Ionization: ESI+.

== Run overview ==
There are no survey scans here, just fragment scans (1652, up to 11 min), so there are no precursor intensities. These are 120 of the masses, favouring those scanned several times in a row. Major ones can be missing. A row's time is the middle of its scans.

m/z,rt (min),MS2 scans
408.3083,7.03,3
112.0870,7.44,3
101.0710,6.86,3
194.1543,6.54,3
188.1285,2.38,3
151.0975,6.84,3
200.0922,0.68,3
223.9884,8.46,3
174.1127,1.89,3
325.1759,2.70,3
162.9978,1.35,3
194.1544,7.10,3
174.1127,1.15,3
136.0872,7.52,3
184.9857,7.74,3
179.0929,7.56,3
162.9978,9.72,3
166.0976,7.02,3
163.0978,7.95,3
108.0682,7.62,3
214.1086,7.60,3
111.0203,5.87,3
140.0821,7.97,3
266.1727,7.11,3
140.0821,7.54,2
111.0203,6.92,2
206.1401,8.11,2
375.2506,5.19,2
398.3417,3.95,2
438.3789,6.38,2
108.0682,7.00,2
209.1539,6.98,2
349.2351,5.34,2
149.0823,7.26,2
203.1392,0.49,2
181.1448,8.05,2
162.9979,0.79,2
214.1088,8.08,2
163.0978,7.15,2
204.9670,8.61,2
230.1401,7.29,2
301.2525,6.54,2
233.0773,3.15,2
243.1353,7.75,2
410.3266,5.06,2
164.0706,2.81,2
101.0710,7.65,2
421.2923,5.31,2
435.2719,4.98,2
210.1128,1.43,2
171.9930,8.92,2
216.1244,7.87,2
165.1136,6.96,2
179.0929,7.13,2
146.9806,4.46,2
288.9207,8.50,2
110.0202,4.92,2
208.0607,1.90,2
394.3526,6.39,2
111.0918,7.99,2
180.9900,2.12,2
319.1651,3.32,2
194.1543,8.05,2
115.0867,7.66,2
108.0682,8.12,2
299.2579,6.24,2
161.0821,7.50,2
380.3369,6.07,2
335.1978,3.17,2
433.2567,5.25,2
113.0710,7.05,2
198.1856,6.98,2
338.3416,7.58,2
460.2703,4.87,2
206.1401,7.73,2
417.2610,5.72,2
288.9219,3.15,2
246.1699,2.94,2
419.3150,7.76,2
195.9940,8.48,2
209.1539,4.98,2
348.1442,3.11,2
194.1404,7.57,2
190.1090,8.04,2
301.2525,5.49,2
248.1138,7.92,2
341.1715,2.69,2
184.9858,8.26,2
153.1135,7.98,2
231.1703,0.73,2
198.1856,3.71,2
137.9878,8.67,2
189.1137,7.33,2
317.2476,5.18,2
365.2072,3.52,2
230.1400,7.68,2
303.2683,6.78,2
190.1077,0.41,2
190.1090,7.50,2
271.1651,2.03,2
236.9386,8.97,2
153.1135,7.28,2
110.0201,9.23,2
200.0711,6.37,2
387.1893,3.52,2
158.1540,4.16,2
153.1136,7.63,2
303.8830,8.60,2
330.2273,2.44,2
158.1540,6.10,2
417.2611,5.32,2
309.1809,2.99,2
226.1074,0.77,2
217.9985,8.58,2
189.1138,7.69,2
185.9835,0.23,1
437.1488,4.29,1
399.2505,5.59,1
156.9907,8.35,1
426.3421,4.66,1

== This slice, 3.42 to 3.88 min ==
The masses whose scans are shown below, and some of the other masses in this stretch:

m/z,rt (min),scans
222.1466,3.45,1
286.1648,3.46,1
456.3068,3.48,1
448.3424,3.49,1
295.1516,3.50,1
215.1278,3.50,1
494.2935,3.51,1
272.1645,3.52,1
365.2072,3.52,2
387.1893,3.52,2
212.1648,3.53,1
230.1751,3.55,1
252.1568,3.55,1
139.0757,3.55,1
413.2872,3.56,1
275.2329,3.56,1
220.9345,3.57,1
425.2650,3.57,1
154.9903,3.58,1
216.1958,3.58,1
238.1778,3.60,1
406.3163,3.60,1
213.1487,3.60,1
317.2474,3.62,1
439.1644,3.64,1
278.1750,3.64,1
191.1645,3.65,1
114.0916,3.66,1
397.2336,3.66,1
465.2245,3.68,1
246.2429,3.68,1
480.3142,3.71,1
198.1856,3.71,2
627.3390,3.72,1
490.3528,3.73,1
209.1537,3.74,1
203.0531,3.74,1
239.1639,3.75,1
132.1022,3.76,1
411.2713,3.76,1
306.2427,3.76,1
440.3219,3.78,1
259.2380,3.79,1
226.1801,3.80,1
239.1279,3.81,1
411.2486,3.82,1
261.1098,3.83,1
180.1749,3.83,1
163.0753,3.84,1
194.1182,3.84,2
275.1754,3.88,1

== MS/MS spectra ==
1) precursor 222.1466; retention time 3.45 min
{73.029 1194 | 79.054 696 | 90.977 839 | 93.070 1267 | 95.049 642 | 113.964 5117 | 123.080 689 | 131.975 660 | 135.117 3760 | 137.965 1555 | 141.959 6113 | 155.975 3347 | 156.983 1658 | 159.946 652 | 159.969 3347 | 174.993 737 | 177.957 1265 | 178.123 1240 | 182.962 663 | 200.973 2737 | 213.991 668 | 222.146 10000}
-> Ion formula C11H21NNaO2+; adduct and structure open. This ion alone may not settle the call. Much of the strong signal is not assigned to this ion.

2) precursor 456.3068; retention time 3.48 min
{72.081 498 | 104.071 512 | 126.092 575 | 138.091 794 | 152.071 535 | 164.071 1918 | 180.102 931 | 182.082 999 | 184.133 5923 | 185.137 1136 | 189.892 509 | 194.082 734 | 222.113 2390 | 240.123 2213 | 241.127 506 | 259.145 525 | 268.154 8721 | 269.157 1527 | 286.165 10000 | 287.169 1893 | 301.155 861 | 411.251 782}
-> Fragments with one fitting formula: 152.071 C8H10NO2+, 138.091 C8H12NO+, 126.092 C7H12NO+. Tentative formulas, best first: C23H42N3O6+ 0.49. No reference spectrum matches.

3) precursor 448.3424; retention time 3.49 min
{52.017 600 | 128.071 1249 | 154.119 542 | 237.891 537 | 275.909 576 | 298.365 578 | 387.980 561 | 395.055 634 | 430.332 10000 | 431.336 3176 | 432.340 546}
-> Ion formula C27H46NO4+; adduct and structure open. A better scan would help confirm this.
Peak assignments: 128.071 C6H10NO2+; 430.332 C27H44NO3+ (H2O lost)

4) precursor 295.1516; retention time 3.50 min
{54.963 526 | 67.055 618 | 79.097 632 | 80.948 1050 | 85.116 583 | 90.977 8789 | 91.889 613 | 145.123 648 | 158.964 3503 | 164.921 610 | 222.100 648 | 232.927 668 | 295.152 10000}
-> Best ion formula, uncertain: C14H24NaO5+. This ion alone may not settle the call. Much of the strong signal is not assigned to this ion.

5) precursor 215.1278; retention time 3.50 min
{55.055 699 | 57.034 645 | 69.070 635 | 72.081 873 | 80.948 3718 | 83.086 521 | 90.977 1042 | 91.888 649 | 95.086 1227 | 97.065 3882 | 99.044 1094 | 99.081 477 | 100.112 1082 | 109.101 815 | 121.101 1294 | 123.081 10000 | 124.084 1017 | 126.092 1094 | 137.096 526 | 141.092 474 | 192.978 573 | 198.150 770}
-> Ion C11H19O4+, likely [M+H]+ of C11H18O4; structure open.
Peak assignments: 55.055 C4H7+; 57.034 C3H5O+; 69.070 C5H9+; 83.086 C6H11+; 95.086 C7H11+; 97.065 C6H9O+; 99.044 C5H7O2+; 99.081 C6H11O+; 109.101 C8H13+; 121.101 C9H13+ (C2H6O4 lost); 123.081 C8H11O+ (C3H8O3 lost); 137.096 C9H13O+ (C2H6O3 lost); 141.092 C8H13O2+ (C3H6O2 lost)
Structure candidates for C11H18O4 [M+H]+, most likely first: 0.13 COC1OC2(C)CC3CCCCC31OO2; 0.87 something else

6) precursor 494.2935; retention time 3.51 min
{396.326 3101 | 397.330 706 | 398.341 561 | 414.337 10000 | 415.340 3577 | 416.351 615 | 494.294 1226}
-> Ion C27H44NO5S+, likely [M+H]+ of C27H43NO5S; structure open.
Peak assignments: 396.326 C27H42NO+ (H2O4S lost); 398.341 C27H44NO+ (O4S lost); 414.337 C27H44NO2+ (SO3 lost); 494.294 C27H44NO5S+ (precursor)

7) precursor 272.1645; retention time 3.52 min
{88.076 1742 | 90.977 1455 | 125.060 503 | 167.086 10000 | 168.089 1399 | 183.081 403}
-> [M+H]+ of C17H21NO2, probably Diphenhydramine-N-oxide, C[N+](C)([O-])CCOC(c1ccccc1)c1ccccc1.
Peak assignments: 88.076 C4H10NO+; 125.060 C7H9O2+; 167.086 C13H11+; 183.081 C13H11O+ (C4H11NO lost)
Structure candidates for C17H21NO2 [M+H]+, most likely first: 0.89 Diphenhydramine-N-oxide, C[N+](C)([O-])CCOC(c1ccccc1)c1ccccc1; 0.11 something else

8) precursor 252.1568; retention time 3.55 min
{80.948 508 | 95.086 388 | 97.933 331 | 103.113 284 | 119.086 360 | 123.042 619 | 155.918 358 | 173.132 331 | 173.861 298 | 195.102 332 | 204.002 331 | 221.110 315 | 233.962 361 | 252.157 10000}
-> Best ion formula, uncertain: C12H23NNaO3+. A better scan would help confirm this.

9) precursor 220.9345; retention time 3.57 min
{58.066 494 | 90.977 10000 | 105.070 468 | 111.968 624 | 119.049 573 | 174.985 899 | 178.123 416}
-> Reads as inorganic or metal-containing ion. A better scan would help confirm this.

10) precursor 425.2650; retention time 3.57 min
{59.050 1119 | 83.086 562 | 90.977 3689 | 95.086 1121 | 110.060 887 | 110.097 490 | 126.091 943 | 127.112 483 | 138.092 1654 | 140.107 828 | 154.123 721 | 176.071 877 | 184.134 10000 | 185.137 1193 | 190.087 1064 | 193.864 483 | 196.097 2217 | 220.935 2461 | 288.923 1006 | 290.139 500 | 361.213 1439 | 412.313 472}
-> Fragments with one fitting formula: 154.123 C9H16NO+, 140.107 C8H14NO+, 138.092 C8H12NO+, 126.091 C7H12NO+, 110.060 C6H8NO+, 95.086 C7H11+, 83.086 C6H11+, 59.050 C3H7O+. Formula: undetermined. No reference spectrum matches.

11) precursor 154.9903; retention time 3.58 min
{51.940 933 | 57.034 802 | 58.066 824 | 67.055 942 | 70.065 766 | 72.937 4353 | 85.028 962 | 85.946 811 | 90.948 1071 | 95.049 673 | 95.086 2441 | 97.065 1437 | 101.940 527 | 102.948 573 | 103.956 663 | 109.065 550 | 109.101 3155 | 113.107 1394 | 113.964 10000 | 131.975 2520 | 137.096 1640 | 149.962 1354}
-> Likely iron adduct ion: FeC4H7N2O+.

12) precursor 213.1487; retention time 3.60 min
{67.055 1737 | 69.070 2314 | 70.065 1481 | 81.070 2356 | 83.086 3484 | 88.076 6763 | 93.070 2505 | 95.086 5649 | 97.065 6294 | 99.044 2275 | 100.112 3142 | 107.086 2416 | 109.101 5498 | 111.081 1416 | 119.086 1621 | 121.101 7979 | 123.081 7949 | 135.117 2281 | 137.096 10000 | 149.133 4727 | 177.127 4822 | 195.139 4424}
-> Neutral losses: H2O to 195.139, 2 H2O to 177.127, CH2O2 + H2O to 149.133. Fragments with one fitting formula: 149.133 C11H17+, 137.096 C9H13O+, 135.117 C10H15+, 123.081 C8H11O+, 121.101 C9H13+, 111.081 C7H11O+, 109.101 C8H13+, 107.086 C8H11+, 99.044 C5H7O2+, 97.065 C6H9O+, 95.086 C7H11+, 93.070 C7H9+, 83.086 C6H11+, 81.070 C6H9+, 69.070 C5H9+, 67.055 C5H7+. Formula: undetermined. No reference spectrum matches.

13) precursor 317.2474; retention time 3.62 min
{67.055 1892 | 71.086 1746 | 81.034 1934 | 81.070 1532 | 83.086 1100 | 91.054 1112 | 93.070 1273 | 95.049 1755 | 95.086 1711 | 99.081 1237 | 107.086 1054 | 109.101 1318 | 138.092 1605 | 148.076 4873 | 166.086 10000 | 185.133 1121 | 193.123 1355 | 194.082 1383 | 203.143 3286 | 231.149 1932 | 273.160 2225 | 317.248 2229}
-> Ion formula C21H33O2+; adduct and structure open.
Peak assignments: 67.055 C5H7+; 71.086 C5H11+; 81.034 C5H5O+; 81.070 C6H9+; 83.086 C6H11+; 91.054 C7H7+; 93.070 C7H9+; 95.049 C6H7O+; 95.086 C7H11+; 99.081 C6H11O+; 107.086 C8H11+; 109.101 C8H13+; 185.133 C14H17+; 193.123 C12H17O2+; 203.143 C14H19O+; 317.248 C21H33O2+ (precursor)

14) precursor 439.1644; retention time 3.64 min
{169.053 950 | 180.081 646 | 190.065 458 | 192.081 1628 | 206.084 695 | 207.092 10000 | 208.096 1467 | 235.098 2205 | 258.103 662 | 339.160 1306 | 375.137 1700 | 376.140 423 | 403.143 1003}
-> [M+H]+ of C22H23ClN6O2; a weak lead is CC(O)CCc1nc(Cl)c(CO)n1Cc1ccc(-c2ccccc2-c2nn[nH]n2)cc1 or something close to it.
Peak assignments: 169.053 C8H10ClN2+; 180.081 C13H10N+; 190.065 C14H8N+; 192.081 C14H10N+; 207.092 C14H11N2+; 235.098 C14H11N4+; 258.103 C17H12N3+; 339.160 C22H19N4+; 403.143 C22H20ClN6+ (2 H2O lost)
Structure candidates for C22H23ClN6O2 [M+H]+, most likely first: 0.41 CC(O)CCc1nc(Cl)c(CO)n1Cc1ccc(-c2ccccc2-c2nn[nH]n2)cc1; 0.06 CCCC(O)c1nc(Cl)c(CO)n1Cc1ccc(-c2ccccc2-c2nn[nH]n2)cc1; 0.53 something else

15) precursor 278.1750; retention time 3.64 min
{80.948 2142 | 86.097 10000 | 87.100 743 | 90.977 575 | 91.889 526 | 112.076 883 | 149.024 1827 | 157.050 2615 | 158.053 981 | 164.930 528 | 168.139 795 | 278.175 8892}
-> [M+H]+ of C16H23NO3, probably O=C(CCCCc1ccc(O)c(O)c1)N1CCCCC1.
Peak assignments: 86.097 C5H12N+; 112.076 C6H10NO+; 149.024 C8H5O3+; 168.139 C10H18NO+; 278.175 C16H24NO3+ (precursor)
Structure candidates for C16H23NO3 [M+H]+, most likely first: 0.76 O=C(CCCCc1ccc(O)c(O)c1)N1CCCCC1; 0.24 something else

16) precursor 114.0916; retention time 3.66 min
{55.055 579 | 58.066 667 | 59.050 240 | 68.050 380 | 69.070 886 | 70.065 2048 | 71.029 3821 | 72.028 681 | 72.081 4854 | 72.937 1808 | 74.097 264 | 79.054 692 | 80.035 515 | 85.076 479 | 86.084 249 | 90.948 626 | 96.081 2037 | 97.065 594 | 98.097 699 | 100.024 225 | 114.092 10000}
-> Ion C6H12NO+, likely [M+H]+ of C6H11NO; structure open.
Peak assignments: 55.055 C4H7+ (C2H5NO lost); 58.066 C3H8N+ (C3H4O lost); 59.050 C3H7O+ (C3H5N lost); 68.050 C4H6N+ (C2H6O lost); 69.070 C5H9+ (CH3NO lost); 70.065 C4H8N+ (C2H4O lost); 72.081 C4H10N+ (C2H2O lost); 79.054 C6H7+ (H2O + NH3 lost); 96.081 C6H10N+ (H2O lost); 97.065 C6H9O+ (NH3 lost); 114.092 C6H12NO+ (precursor)
Structure candidates for C6H11NO [M+H]+, most likely first: 0.08 3-iminohexan-2-one, CCCC(=N)C(C)=O; 0.05 2-Acetylpyrrolidine, CC(=O)C1CCCN1; 0.03 5-iminohexan-2-one, CC(=N)CCC(C)=O; 0.84 something else

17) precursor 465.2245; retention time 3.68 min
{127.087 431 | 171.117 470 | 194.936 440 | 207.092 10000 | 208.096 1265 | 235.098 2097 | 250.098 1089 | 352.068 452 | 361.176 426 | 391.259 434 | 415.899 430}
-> Best ion formula, uncertain: C24H29N6O4+.
Peak assignments: 127.087 C6H11N2O+; 171.117 C13H15+; 207.092 C14H11N2+; 235.098 C14H11N4+; 250.098 C15H12N3O+

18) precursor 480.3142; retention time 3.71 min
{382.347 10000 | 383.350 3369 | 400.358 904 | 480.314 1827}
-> Ion C27H46NO4S+, likely [M+H]+ of C27H45NO4S; structure open.
Peak assignments: 382.347 C27H44N+ (H2O4S lost); 400.358 C27H46NO+ (SO3 lost); 480.314 C27H46NO4S+ (precursor)

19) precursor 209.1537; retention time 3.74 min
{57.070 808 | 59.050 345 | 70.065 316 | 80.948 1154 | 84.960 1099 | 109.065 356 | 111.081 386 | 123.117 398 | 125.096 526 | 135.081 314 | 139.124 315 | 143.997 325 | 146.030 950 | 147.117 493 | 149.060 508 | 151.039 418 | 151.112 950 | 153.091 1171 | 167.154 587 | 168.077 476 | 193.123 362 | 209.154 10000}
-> Neutral losses: C4H8 to 153.091. Fragments with one fitting formula: 167.154 C10H19N2+, 153.091 C9H13O2+, 151.112 C10H15O+, 147.117 C11H15+, 139.124 C8H15N2+, 125.096 C8H13O+, 123.117 C9H15+, 111.081 C7H11O+, 109.065 C7H9O+, 59.050 C3H7O+, 57.070 C4H9+. Formula: undetermined. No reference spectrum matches.

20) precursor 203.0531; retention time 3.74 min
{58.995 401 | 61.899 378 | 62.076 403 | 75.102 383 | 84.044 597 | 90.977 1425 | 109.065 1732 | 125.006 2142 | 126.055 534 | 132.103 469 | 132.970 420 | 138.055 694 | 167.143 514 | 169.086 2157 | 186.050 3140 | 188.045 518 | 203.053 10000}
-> Ion formula C12H11OS+; adduct and structure open. A better scan would help confirm this.

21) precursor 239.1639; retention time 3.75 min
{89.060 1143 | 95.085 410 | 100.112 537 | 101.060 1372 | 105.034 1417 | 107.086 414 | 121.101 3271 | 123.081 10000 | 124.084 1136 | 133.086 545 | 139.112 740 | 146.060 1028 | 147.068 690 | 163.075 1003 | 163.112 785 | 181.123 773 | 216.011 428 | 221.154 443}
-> Ion C14H23O3+, likely [M+H]+ of C14H22O3; structure open.
Peak assignments: 95.085 C7H11+; 101.060 C5H9O2+; 105.034 C7H5O+; 107.086 C8H11+; 121.101 C9H13+; 123.081 C8H11O+; 139.112 C9H15O+; 163.112 C11H15O+ (C3H8O2 lost); 181.123 C11H17O2+ (C3H6O lost); 221.154 C14H21O2+ (H2O lost)

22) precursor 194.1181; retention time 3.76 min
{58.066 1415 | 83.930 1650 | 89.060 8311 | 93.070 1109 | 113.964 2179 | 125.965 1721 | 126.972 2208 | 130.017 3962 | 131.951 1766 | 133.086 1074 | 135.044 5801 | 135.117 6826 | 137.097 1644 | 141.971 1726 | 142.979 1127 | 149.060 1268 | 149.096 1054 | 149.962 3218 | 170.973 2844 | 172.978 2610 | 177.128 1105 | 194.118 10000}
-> Best ion formula, uncertain: C11H16NO2+.

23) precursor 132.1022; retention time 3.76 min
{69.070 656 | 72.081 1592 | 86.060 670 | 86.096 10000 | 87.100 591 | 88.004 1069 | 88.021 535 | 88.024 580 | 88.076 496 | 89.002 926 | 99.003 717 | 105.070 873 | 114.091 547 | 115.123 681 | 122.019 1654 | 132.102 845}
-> [M+H]+ of C6H13NO2; a weak lead is Leucine, CC(C)CC(N)C(=O)O or something close to it. Class: Carboxylic acids and derivatives.
Peak assignments: 69.070 C5H9+ (CH5NO2 lost); 72.081 C4H10N+ (C2H4O2 lost); 86.060 C4H8NO+ (C2H6O lost); 86.096 C5H12N+ (CH2O2 lost); 88.076 C4H10NO+ (C2H4O lost); 114.091 C6H12NO+ (H2O lost); 132.102 C6H14NO2+ (precursor)

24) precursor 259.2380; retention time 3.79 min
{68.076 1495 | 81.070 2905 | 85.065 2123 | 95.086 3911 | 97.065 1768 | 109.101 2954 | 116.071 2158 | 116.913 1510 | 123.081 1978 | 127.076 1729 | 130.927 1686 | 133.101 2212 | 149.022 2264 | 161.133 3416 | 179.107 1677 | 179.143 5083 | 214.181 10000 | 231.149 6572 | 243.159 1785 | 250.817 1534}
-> Neutral losses: C2H7N to 214.181. Fragments with one fitting formula: 116.071 C5H10NO2+, 109.101 C8H13+, 95.086 C7H11+, 85.065 C5H9O+, 81.070 C6H9+. Formula: undetermined. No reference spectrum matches.

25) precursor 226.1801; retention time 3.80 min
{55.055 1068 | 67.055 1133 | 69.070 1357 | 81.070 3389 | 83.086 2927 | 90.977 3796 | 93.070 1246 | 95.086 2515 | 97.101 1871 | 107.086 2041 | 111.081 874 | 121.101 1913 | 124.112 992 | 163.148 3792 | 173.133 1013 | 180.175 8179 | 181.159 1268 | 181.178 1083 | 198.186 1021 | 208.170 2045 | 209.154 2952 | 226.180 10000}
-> Best ion formula, uncertain: C13H24NO2+.
Peak assignments: 55.055 C4H7+; 67.055 C5H7+; 69.070 C5H9+; 81.070 C6H9+; 83.086 C6H11+; 93.070 C7H9+; 95.086 C7H11+; 97.101 C7H13+; 107.086 C8H11+; 111.081 C7H11O+; 121.101 C9H13+; 124.112 C8H14N+; 163.148 C12H19+ (CH5NO2 lost); 173.133 C13H17+ (2 H2O + NH3 lost); 180.175 C12H22N+ (CH2O2 lost); 181.159 C12H21O+ (CH3NO lost); 198.186 C12H24NO+ (CO lost); 208.170 C13H22NO+ (H2O lost); 209.154 C13H21O2+ (NH3 lost); 226.180 C13H24NO2+ (precursor)

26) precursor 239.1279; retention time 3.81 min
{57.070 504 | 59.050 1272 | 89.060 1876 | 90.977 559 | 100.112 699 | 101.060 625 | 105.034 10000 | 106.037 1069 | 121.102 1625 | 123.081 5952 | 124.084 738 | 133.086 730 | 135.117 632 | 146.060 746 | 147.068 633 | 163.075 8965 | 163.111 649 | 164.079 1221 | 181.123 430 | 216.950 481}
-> Ion C13H19O4+, likely [M+H]+ of C13H18O4; structure open. A better scan would help confirm this.
Peak assignments: 57.070 C4H9+; 59.050 C3H7O+; 89.060 C4H9O2+; 101.060 C5H9O2+; 105.034 C7H5O+; 121.102 C9H13+; 123.081 C8H11O+; 133.086 C6H13O3+; 135.117 C10H15+; 163.075 C10H11O2+ (C3H8O2 lost); 163.111 C11H15O+ (C2H4O3 lost); 181.123 C11H17O2+ (C2H2O2 lost)

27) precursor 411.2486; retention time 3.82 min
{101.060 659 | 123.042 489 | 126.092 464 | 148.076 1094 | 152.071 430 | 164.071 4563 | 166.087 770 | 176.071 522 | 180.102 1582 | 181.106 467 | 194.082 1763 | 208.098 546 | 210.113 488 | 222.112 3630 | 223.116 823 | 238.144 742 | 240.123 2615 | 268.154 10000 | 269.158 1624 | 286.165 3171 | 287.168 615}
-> Ion C21H35N2O6+, likely [M+H]+ of C21H34N2O6; structure open.
Peak assignments: 101.060 C5H9O2+; 126.092 C7H12NO+; 148.076 C9H10NO+; 152.071 C8H10NO2+; 164.071 C9H10NO2+; 166.087 C9H12NO2+; 176.071 C10H10NO2+; 180.102 C10H14NO2+; 194.082 C10H12NO3+; 208.098 C11H14NO3+; 210.113 C11H16NO3+; 222.112 C12H16NO3+; 238.144 C13H20NO3+; 240.123 C12H18NO4+; 268.154 C14H22NO4+; 286.165 C14H24NO5+

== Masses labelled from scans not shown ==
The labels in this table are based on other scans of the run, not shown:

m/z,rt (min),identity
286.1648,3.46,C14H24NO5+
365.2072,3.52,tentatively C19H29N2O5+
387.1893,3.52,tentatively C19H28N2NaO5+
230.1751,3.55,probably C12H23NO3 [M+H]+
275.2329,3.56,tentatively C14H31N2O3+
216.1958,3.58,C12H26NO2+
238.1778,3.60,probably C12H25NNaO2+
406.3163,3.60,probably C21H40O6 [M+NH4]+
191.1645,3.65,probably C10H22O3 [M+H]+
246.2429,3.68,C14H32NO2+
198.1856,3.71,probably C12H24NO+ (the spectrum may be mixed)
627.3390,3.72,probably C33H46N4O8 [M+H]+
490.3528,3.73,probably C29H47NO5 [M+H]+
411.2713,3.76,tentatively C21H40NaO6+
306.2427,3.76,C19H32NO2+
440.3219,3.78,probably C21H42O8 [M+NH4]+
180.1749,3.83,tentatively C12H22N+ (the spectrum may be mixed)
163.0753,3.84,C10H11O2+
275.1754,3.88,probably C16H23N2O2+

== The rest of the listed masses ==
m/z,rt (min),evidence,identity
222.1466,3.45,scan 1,probably C11H21NNaO2+ (the spectrum may be mixed)
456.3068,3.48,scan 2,unassigned
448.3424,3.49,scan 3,probably C27H46NO4+
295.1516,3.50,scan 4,tentatively C14H24NaO5+ (the spectrum may be mixed)
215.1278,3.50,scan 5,probably C11H18O4 [M+H]+
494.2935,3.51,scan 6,probably C27H43NO5S [M+H]+
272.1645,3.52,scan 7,"likely Diphenhydramine-N-oxide, C17H21NO2 [M+H]+"
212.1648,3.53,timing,probably [M+H-H2O]+ of the molecule that gives 230.1751 (C12H23NO3)
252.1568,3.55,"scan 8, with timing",probably [M+Na]+ of the molecule that gives 230.1751 (C12H23NO3)
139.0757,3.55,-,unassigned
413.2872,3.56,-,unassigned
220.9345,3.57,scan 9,probably an inorganic or metal-containing ion
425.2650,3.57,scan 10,unassigned
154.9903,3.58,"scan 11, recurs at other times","probably an iron adduct ion (perhaps background, or a peak's tail)"
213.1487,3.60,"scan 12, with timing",probably [M+H-NH3]+ of the molecule that gives 230.1751 (C12H23NO3)
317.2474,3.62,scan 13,C21H33O2+
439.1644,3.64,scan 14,"tentatively CC(O)CCc1nc(Cl)c(CO)n1Cc1ccc(-c2ccccc2-c2nn[nH]n2)cc1 or an isomer, C22H23ClN6O2 [M+H]+"
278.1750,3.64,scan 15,"likely O=C(CCCCc1ccc(O)c(O)c1)N1CCCCC1, C16H23NO3 [M+H]+"
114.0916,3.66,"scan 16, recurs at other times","probably C6H11NO [M+H]+ (perhaps background, or a peak's tail)"
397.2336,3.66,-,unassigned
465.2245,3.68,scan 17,tentatively C24H29N6O4+
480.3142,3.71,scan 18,probably C27H45NO4S [M+H]+
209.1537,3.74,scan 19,unassigned
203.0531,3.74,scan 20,probably C12H11OS+
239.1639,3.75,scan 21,probably C14H22O3 [M+H]+
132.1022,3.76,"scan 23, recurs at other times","tentatively Leucine or an isomer, C6H13NO2 [M+H]+ (perhaps background, or a peak's tail)"
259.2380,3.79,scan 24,unassigned
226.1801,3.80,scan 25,tentatively C13H24NO2+
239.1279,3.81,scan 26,probably C13H18O4 [M+H]+
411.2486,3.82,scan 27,probably C21H34N2O6 [M+H]+
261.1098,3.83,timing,probably [M+Na]+ of the molecule that gives 239.1279 (C13H18O4)
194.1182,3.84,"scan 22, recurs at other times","tentatively C11H16NO2+ (perhaps background, or a peak's tail)"

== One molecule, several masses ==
- At 3.55 min, 4 masses probably come from one molecule, C12H23NO3: 230.1751 [M+H]+, 252.1568 [M+Na]+, 212.1648 [M+H-H2O]+ and 213.1487 [M+H-NH3]+.
- At 3.81 min, 2 masses probably come from one molecule, C13H18O4: 239.1279 [M+H]+ and 261.1098 [M+Na]+.